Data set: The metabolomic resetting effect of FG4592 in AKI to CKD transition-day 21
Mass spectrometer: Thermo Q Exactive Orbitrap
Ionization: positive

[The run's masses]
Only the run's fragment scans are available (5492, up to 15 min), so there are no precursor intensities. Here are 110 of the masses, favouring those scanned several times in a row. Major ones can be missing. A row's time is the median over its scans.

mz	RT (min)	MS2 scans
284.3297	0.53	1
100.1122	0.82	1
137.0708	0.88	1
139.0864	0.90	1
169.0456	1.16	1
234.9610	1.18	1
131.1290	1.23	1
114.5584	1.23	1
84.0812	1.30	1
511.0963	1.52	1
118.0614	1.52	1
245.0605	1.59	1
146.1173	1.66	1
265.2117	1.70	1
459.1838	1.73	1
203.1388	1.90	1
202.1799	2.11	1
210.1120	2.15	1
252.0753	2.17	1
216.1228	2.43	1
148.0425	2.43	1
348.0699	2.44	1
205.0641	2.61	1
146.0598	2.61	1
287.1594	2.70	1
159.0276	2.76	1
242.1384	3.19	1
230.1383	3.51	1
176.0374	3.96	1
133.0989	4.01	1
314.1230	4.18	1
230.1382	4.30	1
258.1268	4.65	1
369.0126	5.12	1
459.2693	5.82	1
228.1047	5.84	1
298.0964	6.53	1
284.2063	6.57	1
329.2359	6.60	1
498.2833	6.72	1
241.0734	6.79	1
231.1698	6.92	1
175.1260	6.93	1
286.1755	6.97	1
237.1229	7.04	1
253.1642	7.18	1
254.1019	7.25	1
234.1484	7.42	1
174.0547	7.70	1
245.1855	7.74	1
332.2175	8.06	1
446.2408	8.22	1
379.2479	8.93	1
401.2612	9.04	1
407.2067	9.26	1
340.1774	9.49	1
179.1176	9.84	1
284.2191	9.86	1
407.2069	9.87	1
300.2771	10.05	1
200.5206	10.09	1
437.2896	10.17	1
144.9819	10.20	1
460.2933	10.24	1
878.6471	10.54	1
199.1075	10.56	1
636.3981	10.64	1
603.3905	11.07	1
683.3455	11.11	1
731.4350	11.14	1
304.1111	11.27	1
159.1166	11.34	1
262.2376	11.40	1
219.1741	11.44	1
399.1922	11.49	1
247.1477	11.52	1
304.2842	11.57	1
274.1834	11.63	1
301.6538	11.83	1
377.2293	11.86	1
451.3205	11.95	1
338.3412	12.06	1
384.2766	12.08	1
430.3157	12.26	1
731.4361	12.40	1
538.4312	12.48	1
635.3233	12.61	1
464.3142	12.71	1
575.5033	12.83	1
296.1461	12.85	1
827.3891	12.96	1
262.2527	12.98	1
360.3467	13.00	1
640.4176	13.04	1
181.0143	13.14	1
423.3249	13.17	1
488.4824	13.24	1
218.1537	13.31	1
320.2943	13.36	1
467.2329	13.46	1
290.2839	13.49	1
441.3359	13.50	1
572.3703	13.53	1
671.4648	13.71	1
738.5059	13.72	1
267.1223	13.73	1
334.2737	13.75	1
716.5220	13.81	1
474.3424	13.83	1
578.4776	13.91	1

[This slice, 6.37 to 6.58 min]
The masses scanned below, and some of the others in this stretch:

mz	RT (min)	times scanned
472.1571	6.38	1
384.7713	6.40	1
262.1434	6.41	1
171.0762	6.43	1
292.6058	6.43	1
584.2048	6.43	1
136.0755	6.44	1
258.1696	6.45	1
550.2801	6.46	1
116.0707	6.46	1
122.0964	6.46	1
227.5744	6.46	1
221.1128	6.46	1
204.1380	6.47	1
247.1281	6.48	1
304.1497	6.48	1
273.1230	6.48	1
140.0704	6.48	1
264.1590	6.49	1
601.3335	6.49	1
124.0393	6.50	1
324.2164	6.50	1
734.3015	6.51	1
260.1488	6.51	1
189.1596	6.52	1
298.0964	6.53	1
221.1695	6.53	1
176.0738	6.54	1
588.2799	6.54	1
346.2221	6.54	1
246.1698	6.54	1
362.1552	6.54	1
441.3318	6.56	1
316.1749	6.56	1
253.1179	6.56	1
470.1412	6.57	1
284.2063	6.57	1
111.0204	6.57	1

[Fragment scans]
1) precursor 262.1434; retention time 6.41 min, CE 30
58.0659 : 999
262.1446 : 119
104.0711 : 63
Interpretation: Best ion formula, uncertain: C15H20NO3+. Estimated probability 0.51.
Assigned peaks:
  58.0659 = C3H8N+
  104.0711 = C4H10NO2+
  262.1446 = C15H20NO3+ (precursor)

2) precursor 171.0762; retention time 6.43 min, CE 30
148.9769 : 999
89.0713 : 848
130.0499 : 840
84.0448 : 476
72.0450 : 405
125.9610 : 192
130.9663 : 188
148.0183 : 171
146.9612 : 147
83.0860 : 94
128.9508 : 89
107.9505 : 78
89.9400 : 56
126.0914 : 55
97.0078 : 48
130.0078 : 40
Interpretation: Ion formula C7H11N2O3+; adduct and structure open. Estimated probability 0.99. The spectrum may be mixed.
Assigned peaks:
  72.0450 = C3H6NO+ (C4H5NO2 lost)
  83.0860 = C6H11+ (CN2O3 lost)
  84.0448 = C4H6NO+ (C3H5NO2 lost)
  89.0713 = C3H9N2O+ (C4H2O2 lost)
  130.0499 = C5H8NO3+ (C2H3N lost)

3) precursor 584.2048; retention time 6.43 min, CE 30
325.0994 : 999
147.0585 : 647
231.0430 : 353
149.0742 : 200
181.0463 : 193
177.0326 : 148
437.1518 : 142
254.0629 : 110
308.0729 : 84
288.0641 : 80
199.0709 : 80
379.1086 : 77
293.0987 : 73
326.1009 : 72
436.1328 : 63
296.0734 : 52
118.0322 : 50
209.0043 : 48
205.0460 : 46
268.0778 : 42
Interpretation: Likely formula C21H37N5O10S2 ([M+H]+, ion C21H38N5O10S2+). Estimated probability 0.91.
Possible structures for C21H37N5O10S2 [M+H]+ (probability):
  CC(C)(CO)C(O)C(=O)NCCC(=O)NCCSSCC(NC(=O)CCC(N)C(=O)O)C(=O)NCC(=O)O (in silico): 0.20
  none of these: 0.80
Assigned peaks:
  118.0322 = C4H8NOS+
  147.0585 = C5H11N2OS+
  149.0742 = C5H13N2OS+
  199.0709 = C8H11N2O4+
  209.0043 = C4H5N2O8+
  268.0778 = C7H14N3O8+
  308.0729 = C9H14N3O9+
  325.0994 = C9H17N4O9+

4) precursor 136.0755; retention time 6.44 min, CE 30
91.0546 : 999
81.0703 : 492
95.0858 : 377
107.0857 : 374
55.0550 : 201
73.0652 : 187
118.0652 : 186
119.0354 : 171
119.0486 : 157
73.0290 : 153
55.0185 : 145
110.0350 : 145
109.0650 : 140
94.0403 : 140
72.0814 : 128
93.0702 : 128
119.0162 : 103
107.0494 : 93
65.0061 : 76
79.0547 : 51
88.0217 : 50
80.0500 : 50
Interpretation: Ion formula C8H10NO+; adduct and structure open. Estimated probability 0.99.
Assigned peaks:
  55.0185 = C3H3O+ (C5H7N lost)
  55.0550 = C4H7+ (C4H3NO lost)
  79.0547 = C6H7+ (C2H3NO lost)
  80.0500 = C5H6N+ (C3H4O lost)
  81.0703 = C6H9+ (C2HNO lost)
  91.0546 = C7H7+ (CH3NO lost)
  93.0702 = C7H9+ (HNCO lost)
  107.0494 = C7H7O+ (CH3N lost)
  109.0650 = C7H9O+ (HCN lost)
  118.0652 = C8H8N+ (H2O lost)
  119.0486 = C8H7O+ (NH3 lost)

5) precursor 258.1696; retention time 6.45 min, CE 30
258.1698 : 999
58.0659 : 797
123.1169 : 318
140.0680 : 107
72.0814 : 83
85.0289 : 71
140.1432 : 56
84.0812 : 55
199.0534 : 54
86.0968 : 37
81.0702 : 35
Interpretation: Likely formula C13H23NO4 ([M+H]+, ion C13H24NO4+). Estimated probability 0.96.
Possible structures for C13H23NO4 [M+H]+ (probability):
  4-oxo-4-(2,2,6,6-tetramethylpiperidin-4-yl)oxybutanoic acid, CC1(C)CC(OC(=O)CCC(=O)O)CC(C)(C)N1: 0.39
  COC(=O)CC(=O)OC1CC(C)(C)NC(C)(C)C1: 0.07
  none of these: 0.54
Assigned peaks:
  58.0659 = C3H8N+
  72.0814 = C4H10N+
  81.0702 = C6H9+
  84.0812 = C5H10N+
  85.0289 = C4H5O2+
  86.0968 = C5H12N+
  123.1169 = C9H15+
  140.1432 = C9H18N+
  258.1698 = C13H24NO4+ (precursor)

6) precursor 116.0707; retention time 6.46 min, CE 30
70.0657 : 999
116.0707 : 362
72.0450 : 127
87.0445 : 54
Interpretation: Ion formula C5H10NO2+; adduct and structure open. Estimated probability 1.00. Class: Carboxylic acids and derivatives.
Assigned peaks:
  70.0657 = C4H8N+ (CH2O2 lost)
  72.0450 = C3H6NO+ (C2H4O lost)
  87.0445 = C4H7O2+ (CH3N lost)
  116.0707 = C5H10NO2+ (precursor)

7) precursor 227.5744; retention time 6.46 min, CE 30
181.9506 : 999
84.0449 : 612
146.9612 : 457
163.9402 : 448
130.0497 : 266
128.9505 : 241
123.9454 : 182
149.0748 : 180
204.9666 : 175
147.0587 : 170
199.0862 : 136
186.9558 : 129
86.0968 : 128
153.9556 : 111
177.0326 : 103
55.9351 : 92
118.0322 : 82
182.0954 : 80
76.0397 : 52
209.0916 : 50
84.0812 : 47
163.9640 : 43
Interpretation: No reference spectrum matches. No formula scored well. The spectrum may be mixed.

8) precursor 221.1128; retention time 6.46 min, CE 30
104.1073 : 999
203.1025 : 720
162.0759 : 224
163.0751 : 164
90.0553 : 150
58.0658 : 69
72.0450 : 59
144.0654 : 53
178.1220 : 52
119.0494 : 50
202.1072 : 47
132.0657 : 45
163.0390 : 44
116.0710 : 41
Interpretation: Likely formula C8H16N2O5 ([M+H]+, ion C8H17N2O5+). Estimated probability 0.84.
Possible structures for C8H16N2O5 [M+H]+ (probability):
  5-amino-2-(2,3-dihydroxypropylamino)-5-oxopentanoic acid, NC(=O)CCC(NCC(O)CO)C(=O)O: 0.08
  CC(NC(CCC(N)=O)C(=O)O)C(O)O: 0.06
  none of these: 0.86
Assigned peaks:
  58.0658 = C3H8N+
  72.0450 = C3H6NO+
  90.0553 = C3H8NO2+
  104.1073 = C5H14NO+
  116.0710 = C5H10NO2+
  132.0657 = C5H10NO3+ (C3H7NO2 lost)
  144.0654 = C6H10NO3+ (C2H7NO2 lost)
  162.0759 = C6H12NO4+ (C2H5NO lost)
  203.1025 = C8H15N2O4+ (H2O lost)

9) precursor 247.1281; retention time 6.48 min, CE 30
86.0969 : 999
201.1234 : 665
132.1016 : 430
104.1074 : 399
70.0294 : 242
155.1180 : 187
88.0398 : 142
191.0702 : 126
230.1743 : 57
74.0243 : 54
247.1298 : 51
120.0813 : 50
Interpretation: Likely formula C10H18N2O5 ([M+H]+, ion C10H19N2O5+). Estimated probability 0.95.
Possible structures for C10H18N2O5 [M+H]+ (probability):
  beta-Aspartylleucine, CC(C)CC(NC(=O)CC(N)C(=O)O)C(=O)O: 0.43
  Asp-Ile, CCC(C)C(NC(=O)C(N)CC(=O)O)C(=O)O: 0.03
  none of these: 0.54
Assigned peaks:
  70.0294 = C3H4NO+
  74.0243 = C2H4NO2+
  86.0969 = C5H12N+
  88.0398 = C3H6NO2+
  104.1074 = C5H14NO+
  120.0813 = C8H10N+
  132.1016 = C6H14NO2+
  155.1180 = C8H15N2O+ (C2H4O4 lost)
  201.1234 = C9H17N2O3+ (CH2O2 lost)
  247.1298 = C10H19N2O5+ (precursor)

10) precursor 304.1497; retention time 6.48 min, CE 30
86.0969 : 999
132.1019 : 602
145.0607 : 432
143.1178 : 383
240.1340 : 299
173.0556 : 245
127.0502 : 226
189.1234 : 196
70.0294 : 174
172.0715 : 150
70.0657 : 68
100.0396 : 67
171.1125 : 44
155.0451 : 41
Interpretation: Likely formula C12H21N3O6 ([M+H]+, ion C12H22N3O6+). Estimated probability 0.98. Class: Polypeptides.
Possible structures for C12H21N3O6 [M+H]+ (probability):
  Asp-Gly-Leu, CC(C)CC(NC(=O)CNC(=O)C(N)CC(=O)O)C(=O)O: 0.16
  Asp-Gly-Ile, CCC(C)C(NC(=O)CNC(=O)C(N)CC(=O)O)C(=O)O: 0.09
  none of these: 0.75
Assigned peaks:
  70.0294 = C3H4NO+
  70.0657 = C4H8N+
  86.0969 = C5H12N+
  100.0396 = C4H6NO2+
  127.0502 = C5H7N2O2+
  132.1019 = C6H14NO2+
  143.1178 = C7H15N2O+
  145.0607 = C5H9N2O3+
  155.0451 = C6H7N2O3+
  171.1125 = C8H15N2O2+
  172.0715 = C6H10N3O3+
  173.0556 = C6H9N2O4+
  189.1234 = C8H17N2O3+
  240.1340 = C11H18N3O3+ (CH2O2 + H2O lost)

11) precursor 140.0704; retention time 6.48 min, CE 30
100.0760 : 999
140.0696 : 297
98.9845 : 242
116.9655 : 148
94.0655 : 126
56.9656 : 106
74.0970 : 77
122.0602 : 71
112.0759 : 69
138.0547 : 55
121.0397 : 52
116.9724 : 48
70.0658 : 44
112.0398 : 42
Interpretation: Ion formula C7H10NO2+; adduct and structure open. Estimated probability 0.94.
Assigned peaks:
  70.0658 = C4H8N+ (C3H2O2 lost)
  94.0655 = C6H8N+ (CH2O2 lost)
  112.0398 = C5H6NO2+ (C2H4 lost)
  112.0759 = C6H10NO+ (CO lost)
  122.0602 = C7H8NO+ (H2O lost)
  140.0696 = C7H10NO2+ (precursor)

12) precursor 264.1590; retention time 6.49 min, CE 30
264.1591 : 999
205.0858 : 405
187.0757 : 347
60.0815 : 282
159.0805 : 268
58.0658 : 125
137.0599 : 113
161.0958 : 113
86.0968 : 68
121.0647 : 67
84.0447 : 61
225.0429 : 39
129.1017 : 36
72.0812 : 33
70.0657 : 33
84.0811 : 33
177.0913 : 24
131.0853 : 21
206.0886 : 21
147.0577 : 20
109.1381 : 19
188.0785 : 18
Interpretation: Ion formula C15H22NO3+; adduct and structure open. Estimated probability 1.00.
Assigned peaks:
  58.0658 = C3H8N+
  60.0815 = C3H10N+
  70.0657 = C4H8N+
  72.0812 = C4H10N+
  84.0447 = C4H6NO+
  84.0811 = C5H10N+
  86.0968 = C5H12N+
  121.0647 = C8H9O+
  131.0853 = C10H11+
  137.0599 = C8H9O2+
  159.0805 = C11H11O+
  161.0958 = C11H13O+
  177.0913 = C11H13O2+ (C4H9NO lost)
  187.0757 = C12H11O2+
  205.0858 = C12H13O3+ (C3H9N lost)
  264.1591 = C15H22NO3+ (precursor)

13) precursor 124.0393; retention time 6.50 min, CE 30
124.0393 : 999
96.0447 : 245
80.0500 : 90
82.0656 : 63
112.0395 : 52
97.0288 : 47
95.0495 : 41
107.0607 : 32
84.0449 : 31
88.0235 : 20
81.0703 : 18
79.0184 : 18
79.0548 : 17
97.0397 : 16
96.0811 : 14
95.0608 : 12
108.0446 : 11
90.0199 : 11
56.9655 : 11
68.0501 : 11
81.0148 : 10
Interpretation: Ion formula C6H6NO2+; adduct and structure open. Estimated probability 1.00.
Assigned peaks:
  68.0501 = C4H6N+ (C2O2 lost)
  79.0184 = C5H3O+ (CH3NO lost)
  80.0500 = C5H6N+ (CO2 lost)
  96.0447 = C5H6NO+ (CO lost)
  97.0288 = C5H5O2+ (HCN lost)
  124.0393 = C6H6NO2+ (precursor)

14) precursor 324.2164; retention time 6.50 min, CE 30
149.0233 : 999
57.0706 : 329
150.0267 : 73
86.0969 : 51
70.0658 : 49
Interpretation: Likely formula C18H26O4 ([M+NH4]+, ion C18H30NO4+). Estimated probability 0.96.
Assigned peaks:
  57.0706 = C4H9+
  149.0233 = C8H5O3+

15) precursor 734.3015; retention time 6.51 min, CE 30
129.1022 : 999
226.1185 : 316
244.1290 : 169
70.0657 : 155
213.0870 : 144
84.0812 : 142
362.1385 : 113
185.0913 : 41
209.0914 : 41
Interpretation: Ion formula C29H48N7O13S+; adduct and structure open. Estimated probability 0.95.
Assigned peaks:
  70.0657 = C4H8N+
  84.0812 = C5H10N+
  129.1022 = C6H13N2O+
  213.0870 = C9H13N2O4+
  226.1185 = C10H16N3O3+

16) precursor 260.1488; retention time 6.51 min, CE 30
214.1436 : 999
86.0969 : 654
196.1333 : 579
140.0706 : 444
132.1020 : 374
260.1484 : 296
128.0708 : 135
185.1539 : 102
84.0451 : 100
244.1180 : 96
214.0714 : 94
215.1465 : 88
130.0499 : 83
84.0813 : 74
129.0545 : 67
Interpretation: Likely formula C12H21NO5 ([M+H]+, ion C12H22NO5+). Estimated probability 0.95.
Possible structures for C12H21NO5 [M+H]+ (probability):
  CC(=O)C(CCC(=O)O)NC(CC(C)C)C(=O)O (in silico): 0.10
  none of these: 0.90
Assigned peaks:
  84.0451 = C4H6NO+
  84.0813 = C5H10N+
  86.0969 = C5H12N+
  128.0708 = C6H10NO2+
  129.0545 = C6H9O3+
  130.0499 = C5H8NO3+
  132.1020 = C6H14NO2+
  140.0706 = C7H10NO2+
  185.1539 = C11H21O2+ (CHNO3 lost)
  196.1333 = C11H18NO2+ (CH2O2 + H2O lost)
  214.1436 = C11H20NO3+ (CH2O2 lost)
  244.1180 = C11H18NO5+ (CH4 lost)
  260.1484 = C12H22NO5+ (precursor)

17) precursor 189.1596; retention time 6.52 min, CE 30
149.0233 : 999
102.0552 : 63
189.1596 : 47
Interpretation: Ion formula C9H21N2O2+; adduct and structure open. Possibly formed in the source. Some main peaks are unassigned, so the spectrum may be mixed.

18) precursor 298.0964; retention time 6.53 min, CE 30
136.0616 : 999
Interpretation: [M+H]+ of 5'-methylthioadenosine (C11H15N5O3S); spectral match. S(C)CC1OC(n2cnc3c(N)ncnc32)C(O)C1O.
Assigned peaks:
  136.0616 = C5H6N5+ protonated adenine

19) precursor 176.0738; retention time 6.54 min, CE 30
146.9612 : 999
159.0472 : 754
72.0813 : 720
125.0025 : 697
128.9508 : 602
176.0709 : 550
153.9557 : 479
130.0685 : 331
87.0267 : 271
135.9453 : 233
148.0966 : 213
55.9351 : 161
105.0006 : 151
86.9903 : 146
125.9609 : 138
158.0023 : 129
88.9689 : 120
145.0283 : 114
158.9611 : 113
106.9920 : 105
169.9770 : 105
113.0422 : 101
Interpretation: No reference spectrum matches. No formula scored well. Precursor loses NH3 to 159.0472, CH2O2 to 130.0685. Small ions: 72.0813 C4H10N+.

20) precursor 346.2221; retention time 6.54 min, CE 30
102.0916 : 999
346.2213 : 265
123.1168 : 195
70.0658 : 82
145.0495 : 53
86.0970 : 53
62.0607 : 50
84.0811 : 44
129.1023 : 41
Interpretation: Ion formula C17H32NO6+; adduct and structure open. Estimated probability 0.99.
Assigned peaks:
  62.0607 = C2H8NO+
  70.0658 = C4H8N+
  84.0811 = C5H10N+
  86.0970 = C5H12N+
  102.0916 = C5H12NO+
  123.1168 = C9H15+
  145.0495 = C6H9O4+
  346.2213 = C17H32NO6+ (precursor)

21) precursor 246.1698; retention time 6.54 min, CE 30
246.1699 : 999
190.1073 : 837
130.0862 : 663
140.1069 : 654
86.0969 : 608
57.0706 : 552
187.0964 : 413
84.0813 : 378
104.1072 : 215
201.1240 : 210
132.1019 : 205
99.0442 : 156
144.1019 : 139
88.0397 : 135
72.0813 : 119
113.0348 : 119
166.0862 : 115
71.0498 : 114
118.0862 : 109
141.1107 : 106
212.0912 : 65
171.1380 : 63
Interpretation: Ion formula C12H24NO4+; adduct and structure open. Estimated probability 0.97.
Assigned peaks:
  57.0706 = C4H9+
  71.0498 = C4H7O+
  72.0813 = C4H10N+
  84.0813 = C5H10N+
  86.0969 = C5H12N+
  88.0397 = C3H6NO2+
  99.0442 = C5H7O2+
  104.1072 = C5H14NO+
  118.0862 = C5H12NO2+
  130.0862 = C6H12NO2+
  132.1019 = C6H14NO2+
  140.1069 = C8H14NO+
  144.1019 = C7H14NO2+
  166.0862 = C9H12NO2+
  171.1380 = C10H19O2+ (C2H5NO2 lost)
  187.0964 = C9H15O4+ (C3H9N lost)
  190.1073 = C8H16NO4+ (C4H8 lost)
  246.1699 = C12H24NO4+ (precursor)

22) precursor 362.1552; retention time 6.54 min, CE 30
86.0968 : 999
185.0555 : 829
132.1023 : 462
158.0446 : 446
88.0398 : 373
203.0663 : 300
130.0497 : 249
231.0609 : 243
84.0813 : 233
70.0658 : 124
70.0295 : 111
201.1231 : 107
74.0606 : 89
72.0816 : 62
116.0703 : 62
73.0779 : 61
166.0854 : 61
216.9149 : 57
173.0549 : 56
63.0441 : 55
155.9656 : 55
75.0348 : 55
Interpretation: Likely formula C14H23N3O8 ([M+H]+, ion C14H24N3O8+). Estimated probability 0.96. Class: Polypeptides.
Possible structures for C14H23N3O8 [M+H]+ (probability):
  Asp-Asp-Leu, CC(C)CC(NC(=O)C(CC(=O)O)NC(=O)C(N)CC(=O)O)C(=O)O: 0.14
  Asp-Asp-Ile, CCC(C)C(NC(=O)C(CC(=O)O)NC(=O)C(N)CC(=O)O)C(=O)O: 0.13
  none of these: 0.73
Assigned peaks:
  63.0441 = C2H7O2+
  70.0295 = C3H4NO+
  70.0658 = C4H8N+
  72.0816 = C4H10N+
  74.0606 = C3H8NO+
  84.0813 = C5H10N+
  86.0968 = C5H12N+
  88.0398 = C3H6NO2+
  116.0703 = C5H10NO2+
  130.0497 = C5H8NO3+
  132.1023 = C6H14NO2+
  158.0446 = C6H8NO4+
  185.0555 = C7H9N2O4+
  201.1231 = C9H17N2O3+
  203.0663 = C7H11N2O5+
  231.0609 = C8H11N2O6+

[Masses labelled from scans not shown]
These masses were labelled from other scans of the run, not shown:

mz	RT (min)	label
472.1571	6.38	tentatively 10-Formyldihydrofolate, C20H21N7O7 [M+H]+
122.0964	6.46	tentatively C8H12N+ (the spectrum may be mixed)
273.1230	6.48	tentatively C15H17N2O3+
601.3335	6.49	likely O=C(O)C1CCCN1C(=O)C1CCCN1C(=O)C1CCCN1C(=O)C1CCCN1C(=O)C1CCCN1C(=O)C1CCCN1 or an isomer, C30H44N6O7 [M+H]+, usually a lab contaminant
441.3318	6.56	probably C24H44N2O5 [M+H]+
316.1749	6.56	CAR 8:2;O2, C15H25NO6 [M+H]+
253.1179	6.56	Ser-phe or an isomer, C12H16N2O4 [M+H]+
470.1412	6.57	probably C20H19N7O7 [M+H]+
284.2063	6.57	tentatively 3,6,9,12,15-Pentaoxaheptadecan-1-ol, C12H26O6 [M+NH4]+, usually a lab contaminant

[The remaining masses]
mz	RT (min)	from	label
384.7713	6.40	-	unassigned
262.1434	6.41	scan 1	tentatively C15H20NO3+
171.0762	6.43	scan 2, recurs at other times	C7H11N2O3+ (the spectrum may be mixed) (perhaps background, or a peak's tail)
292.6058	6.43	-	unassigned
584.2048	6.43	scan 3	probably C21H37N5O10S2 [M+H]+
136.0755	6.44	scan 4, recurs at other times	C8H10NO+ (perhaps background, or a peak's tail)
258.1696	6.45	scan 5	probably C13H23NO4 [M+H]+
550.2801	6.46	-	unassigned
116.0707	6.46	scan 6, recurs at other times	C5H10NO2+ (perhaps background, or a peak's tail)
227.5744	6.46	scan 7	unassigned
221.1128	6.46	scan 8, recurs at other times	probably C8H16N2O5 [M+H]+ (perhaps background, or a peak's tail)
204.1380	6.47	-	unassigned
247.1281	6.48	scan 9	probably C10H18N2O5 [M+H]+
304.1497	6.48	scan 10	probably C12H21N3O6 [M+H]+
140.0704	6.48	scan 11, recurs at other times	C7H10NO2+ (perhaps background, or a peak's tail)
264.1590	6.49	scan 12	C15H22NO3+
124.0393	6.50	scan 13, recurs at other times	C6H6NO2+ (perhaps background, or a peak's tail)
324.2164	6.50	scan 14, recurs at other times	probably C18H26O4 [M+NH4]+ (perhaps background, or a peak's tail)
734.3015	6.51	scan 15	C29H48N7O13S+
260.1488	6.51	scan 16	probably C12H21NO5 [M+H]+
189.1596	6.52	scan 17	probably C9H21N2O2+ (the spectrum may be mixed)
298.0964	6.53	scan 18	putatively 5'-methylthioadenosine, C11H15N5O3S [M+H]+
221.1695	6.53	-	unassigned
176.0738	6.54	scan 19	unassigned
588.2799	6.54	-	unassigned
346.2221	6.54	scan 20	C17H32NO6+
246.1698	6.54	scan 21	C12H24NO4+
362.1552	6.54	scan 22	probably C14H23N3O8 [M+H]+
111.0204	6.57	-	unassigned